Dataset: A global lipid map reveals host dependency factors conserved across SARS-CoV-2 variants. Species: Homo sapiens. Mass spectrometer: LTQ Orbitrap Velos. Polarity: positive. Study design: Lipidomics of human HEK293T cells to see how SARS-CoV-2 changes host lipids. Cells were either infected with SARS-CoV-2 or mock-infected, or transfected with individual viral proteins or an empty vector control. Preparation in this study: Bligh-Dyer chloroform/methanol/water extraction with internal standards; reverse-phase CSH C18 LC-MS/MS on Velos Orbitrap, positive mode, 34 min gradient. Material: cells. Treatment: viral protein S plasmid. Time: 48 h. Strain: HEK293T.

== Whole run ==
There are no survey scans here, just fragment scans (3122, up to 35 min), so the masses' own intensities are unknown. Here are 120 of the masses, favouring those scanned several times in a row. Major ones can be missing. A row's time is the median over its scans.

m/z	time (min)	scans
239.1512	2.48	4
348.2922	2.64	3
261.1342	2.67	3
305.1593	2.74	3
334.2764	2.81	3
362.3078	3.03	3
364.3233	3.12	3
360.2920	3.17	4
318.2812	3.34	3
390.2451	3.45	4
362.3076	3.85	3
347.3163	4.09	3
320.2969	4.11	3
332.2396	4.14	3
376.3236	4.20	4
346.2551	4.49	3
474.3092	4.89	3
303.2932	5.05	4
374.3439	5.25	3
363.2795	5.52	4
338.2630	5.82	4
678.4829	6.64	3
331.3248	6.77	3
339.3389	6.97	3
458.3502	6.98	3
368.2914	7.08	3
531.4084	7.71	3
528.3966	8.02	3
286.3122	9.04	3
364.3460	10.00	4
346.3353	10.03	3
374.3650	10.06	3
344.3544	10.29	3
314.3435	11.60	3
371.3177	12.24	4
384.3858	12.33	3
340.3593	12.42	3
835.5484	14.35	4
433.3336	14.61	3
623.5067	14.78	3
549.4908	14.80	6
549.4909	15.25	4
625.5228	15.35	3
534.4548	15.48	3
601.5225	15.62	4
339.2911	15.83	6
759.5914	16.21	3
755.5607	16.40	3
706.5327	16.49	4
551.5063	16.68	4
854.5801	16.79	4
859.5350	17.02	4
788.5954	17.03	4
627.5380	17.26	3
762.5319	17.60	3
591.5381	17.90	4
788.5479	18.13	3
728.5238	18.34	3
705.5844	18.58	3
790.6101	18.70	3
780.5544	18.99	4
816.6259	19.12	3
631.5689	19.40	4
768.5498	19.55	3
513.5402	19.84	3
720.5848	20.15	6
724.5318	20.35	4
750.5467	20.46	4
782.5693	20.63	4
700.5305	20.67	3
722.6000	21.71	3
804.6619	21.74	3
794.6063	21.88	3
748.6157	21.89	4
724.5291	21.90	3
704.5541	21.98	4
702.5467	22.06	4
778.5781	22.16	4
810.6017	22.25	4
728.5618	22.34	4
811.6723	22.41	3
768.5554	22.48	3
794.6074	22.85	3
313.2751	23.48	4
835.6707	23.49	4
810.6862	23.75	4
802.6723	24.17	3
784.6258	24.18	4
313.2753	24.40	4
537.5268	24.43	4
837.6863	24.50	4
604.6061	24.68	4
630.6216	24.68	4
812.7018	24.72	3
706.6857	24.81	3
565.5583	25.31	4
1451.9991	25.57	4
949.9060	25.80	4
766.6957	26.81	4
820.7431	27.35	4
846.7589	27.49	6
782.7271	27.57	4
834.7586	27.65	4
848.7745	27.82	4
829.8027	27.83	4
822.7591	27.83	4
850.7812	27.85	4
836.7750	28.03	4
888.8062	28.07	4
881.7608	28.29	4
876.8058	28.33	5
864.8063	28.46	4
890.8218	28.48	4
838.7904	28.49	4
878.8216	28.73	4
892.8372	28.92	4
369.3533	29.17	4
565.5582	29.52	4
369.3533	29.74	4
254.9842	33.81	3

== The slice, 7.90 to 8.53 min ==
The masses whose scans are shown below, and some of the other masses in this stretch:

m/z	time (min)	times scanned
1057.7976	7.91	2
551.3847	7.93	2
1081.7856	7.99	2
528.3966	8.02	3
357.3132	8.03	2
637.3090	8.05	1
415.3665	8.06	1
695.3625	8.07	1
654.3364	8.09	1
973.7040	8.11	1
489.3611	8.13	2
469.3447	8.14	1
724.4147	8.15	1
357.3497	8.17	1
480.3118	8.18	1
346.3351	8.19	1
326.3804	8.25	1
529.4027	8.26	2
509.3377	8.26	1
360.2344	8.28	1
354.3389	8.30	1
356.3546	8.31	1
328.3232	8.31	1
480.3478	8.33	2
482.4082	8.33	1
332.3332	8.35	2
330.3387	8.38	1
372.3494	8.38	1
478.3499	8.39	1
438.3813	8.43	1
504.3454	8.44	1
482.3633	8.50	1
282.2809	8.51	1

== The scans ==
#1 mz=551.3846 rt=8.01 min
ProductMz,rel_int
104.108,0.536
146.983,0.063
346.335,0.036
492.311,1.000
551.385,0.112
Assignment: Losses from the precursor: C3H9N to 492.311. Fragments with one fitting formula: 104.108 C5H14NO+.

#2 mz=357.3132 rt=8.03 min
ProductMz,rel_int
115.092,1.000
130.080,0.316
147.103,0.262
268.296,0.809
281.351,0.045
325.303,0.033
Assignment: The ion is C20H41N2O3+. A better scan would help confirm this. Much of the strong signal is not assigned to this ion.

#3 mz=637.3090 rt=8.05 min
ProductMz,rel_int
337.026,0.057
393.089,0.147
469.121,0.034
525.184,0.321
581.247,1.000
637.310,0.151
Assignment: Ranked ion formulas (unconfirmed): C29H49O15+ 0.74. The first would be C29H48O15 as [M+H]+. Assuming C29H49O15+: assigned ions: 581.247 C25H41O15+, 525.184 C21H33O15+, 393.089 C11H21O15+. Losses from the precursor: C4H8 to 581.247.

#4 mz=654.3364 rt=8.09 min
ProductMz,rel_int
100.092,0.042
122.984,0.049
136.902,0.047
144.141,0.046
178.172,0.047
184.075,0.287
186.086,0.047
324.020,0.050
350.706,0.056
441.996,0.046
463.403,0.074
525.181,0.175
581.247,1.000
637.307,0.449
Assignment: Tentative composition C33H54NO8P2+. Confidence 0.58.
Fragment ions: 637.307 = C33H51O8P2+ (loss of NH3); 581.247 = C29H43O8P2+ (loss of C4H11N); 324.020 = C13H12NO5P2+; 184.075 = C5H15NO4P+; 122.984 = C2H4O4P+

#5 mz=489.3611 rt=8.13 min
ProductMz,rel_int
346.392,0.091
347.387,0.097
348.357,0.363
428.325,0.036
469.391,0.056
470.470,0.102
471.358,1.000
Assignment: The ion is C30H49O5+. A better scan would help confirm this.

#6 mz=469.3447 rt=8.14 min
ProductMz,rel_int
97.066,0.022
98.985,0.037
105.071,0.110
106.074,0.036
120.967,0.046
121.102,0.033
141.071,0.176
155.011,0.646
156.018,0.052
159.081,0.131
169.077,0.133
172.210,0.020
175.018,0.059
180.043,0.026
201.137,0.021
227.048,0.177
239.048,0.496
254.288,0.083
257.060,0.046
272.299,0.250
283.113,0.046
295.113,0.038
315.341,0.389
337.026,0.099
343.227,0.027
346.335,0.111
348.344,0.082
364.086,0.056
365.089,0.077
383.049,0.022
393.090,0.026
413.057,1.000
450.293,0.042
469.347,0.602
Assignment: Fragments with one fitting formula: 141.071 C11H9+, 105.071 C8H9+.

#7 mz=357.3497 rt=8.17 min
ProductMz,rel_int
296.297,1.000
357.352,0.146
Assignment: C21H45N2O2+; most likely C21H44N2O2 as [M+H]+. No structure assigned. Confidence 0.73.
Fragment ions: 357.352 = C21H45N2O2+ precursor; 296.297 = C19H38NO+ (loss of C2H7NO)

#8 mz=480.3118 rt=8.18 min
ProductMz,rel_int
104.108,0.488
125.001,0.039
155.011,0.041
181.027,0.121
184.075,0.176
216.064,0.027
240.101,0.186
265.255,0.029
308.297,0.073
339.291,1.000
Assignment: The ion is C23H47NO7P+. Confidence 1.00. Likely class: Glycerophospholipids.
Fragment ions: 339.291 = C21H39O3+; 308.297 = C20H38NO+; 240.101 = C8H19NO5P+; 184.075 = C5H15NO4P+; 181.027 = C5H10O5P+; 155.011 = C3H8O5P+; 104.108 = C5H14NO+

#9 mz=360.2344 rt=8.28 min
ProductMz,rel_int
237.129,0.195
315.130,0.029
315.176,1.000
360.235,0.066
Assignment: Tentative composition C25H30NO+. Confidence 0.78.
Fragment ions: 360.235 = C25H30NO+ precursor; 315.176 = C23H23O+ (loss of C2H7N); 237.129 = C17H17O+

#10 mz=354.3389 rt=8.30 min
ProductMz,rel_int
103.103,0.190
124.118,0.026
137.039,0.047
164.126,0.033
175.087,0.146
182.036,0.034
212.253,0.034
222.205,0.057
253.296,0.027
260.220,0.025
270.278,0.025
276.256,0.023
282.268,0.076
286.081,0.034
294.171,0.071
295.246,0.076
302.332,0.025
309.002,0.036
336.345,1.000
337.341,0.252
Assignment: Tentative composition C22H44NO2+. A better scan would help confirm this. Much of the strong signal is not assigned to this ion.

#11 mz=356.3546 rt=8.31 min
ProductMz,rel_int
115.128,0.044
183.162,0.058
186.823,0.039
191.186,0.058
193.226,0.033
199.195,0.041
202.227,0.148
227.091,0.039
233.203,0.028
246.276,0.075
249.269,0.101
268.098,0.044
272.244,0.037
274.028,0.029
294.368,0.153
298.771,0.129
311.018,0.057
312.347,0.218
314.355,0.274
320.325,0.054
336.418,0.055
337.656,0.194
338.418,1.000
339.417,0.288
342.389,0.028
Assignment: Tentative composition C22H46NO2+. Much of the strong signal is not assigned to this ion.

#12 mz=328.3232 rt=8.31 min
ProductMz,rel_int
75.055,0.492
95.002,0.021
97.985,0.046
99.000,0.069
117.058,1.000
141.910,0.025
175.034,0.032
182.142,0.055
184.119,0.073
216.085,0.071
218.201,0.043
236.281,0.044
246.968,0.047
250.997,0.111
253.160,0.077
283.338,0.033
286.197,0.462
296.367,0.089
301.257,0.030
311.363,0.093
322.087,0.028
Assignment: Tentative composition C20H42NO2+.

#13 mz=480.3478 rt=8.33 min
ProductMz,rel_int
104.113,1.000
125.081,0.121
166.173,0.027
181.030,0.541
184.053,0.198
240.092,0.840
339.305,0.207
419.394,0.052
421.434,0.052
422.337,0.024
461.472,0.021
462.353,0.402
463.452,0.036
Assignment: Tentative composition C24H51NO6P+.

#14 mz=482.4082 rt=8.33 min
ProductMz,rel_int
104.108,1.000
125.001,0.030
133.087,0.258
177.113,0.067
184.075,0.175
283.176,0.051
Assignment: Tentative composition C25H56NO7+. Confidence 0.81.
Fragment ions: 283.176 = C12H27O7+

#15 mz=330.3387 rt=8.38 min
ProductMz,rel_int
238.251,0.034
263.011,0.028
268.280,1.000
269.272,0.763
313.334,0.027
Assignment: Tentative composition C20H44NO2+. Much of the strong signal is not assigned to this ion.

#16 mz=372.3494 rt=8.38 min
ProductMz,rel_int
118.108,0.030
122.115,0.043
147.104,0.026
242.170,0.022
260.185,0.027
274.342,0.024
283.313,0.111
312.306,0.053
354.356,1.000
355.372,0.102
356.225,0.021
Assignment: Tentative composition C22H46NO3+. A better scan would help confirm this. Much of the strong signal is not assigned to this ion.

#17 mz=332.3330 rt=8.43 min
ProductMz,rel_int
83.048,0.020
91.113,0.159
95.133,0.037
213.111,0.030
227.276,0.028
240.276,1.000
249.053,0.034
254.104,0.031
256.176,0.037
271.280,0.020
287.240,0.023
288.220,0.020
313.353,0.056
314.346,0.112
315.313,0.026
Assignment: Tentative composition C23H42N+. A better scan would help confirm this. Much of the strong signal is not assigned to this ion.

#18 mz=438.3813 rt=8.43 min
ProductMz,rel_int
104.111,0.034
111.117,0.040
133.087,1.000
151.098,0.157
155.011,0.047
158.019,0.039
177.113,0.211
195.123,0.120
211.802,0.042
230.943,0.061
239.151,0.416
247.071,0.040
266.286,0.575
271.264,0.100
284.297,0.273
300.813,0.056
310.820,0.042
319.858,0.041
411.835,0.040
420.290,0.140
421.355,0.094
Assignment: Tentative composition C23H52NO6+. A better scan would help confirm this. Confidence 0.78.
Fragment ions: 421.355 = C23H49O6+ (loss of NH3); 239.151 = C10H23O6+; 151.098 = C6H15O4+; 111.117 = C8H15+

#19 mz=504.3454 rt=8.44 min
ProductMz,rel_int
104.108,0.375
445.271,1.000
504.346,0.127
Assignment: C24H52NNaO6P+; most likely C24H52NO6P as [M+Na]+. No structure assigned. Confidence 0.99. Likely class: Glycerophospholipids.
Fragment ions: 504.346 = C24H52NNaO6P+ precursor; 445.271 = C21H43NaO6P+ (loss of C3H9N); 104.108 = C5H14NO+

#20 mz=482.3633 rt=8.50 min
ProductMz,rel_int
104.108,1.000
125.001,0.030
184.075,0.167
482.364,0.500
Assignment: Appears at about the same time as scan 19, and the two masses fit one molecule, C24H52NO6P, as [M+Na]+ there and [M+H]+ here. Probably LPC O-16:0, C24H52NO6P, as [M+H]+. Confidence 0.84.
Fragment ions: 482.364 = C24H53NO6P+ precursor; 184.075 = C5H15NO4P+; 104.108 = C5H14NO+

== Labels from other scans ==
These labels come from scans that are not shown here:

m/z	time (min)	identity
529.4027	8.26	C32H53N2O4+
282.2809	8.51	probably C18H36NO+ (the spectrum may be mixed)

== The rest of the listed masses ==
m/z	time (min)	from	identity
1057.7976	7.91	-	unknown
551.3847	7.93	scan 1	unknown
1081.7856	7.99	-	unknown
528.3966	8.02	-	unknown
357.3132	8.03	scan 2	probably C20H41N2O3+ (the spectrum may be mixed)
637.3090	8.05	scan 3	unknown
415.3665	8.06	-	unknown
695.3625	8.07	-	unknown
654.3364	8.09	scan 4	tentatively C33H54NO8P2+
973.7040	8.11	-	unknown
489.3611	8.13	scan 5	probably C30H49O5+
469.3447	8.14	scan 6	unknown
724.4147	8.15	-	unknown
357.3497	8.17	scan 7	probably C21H44N2O2 [M+H]+
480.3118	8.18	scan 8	C23H47NO7P+
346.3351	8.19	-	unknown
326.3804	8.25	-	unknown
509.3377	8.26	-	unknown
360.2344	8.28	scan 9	tentatively C25H30NO+
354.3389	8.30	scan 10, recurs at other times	tentatively C22H44NO2+ (the spectrum may be mixed) (perhaps background, or a peak's tail)
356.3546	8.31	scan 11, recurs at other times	tentatively C22H46NO2+ (the spectrum may be mixed) (perhaps background, or a peak's tail)
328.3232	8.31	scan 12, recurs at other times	tentatively C20H42NO2+ (perhaps background, or a peak's tail)
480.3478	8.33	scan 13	tentatively C24H51NO6P+
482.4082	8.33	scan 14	tentatively C25H56NO7+
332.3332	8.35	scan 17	tentatively C23H42N+ (the spectrum may be mixed)
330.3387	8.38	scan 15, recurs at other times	tentatively C20H44NO2+ (the spectrum may be mixed) (perhaps background, or a peak's tail)
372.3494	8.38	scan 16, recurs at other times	tentatively C22H46NO3+ (the spectrum may be mixed) (perhaps background, or a peak's tail)
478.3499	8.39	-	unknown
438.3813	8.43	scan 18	tentatively C23H52NO6+
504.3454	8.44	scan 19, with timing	probably [M+Na]+ of the molecule that gives 482.3633 (likely LPC O-16:0)
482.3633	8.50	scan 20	likely LPC O-16:0, C24H52NO6P [M+H]+

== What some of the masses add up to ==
- At 8.50 min, 2 masses probably come from one molecule, likely LPC O-16:0 (C24H52NO6P): 482.3633 [M+H]+ and 504.3454 [M+Na]+.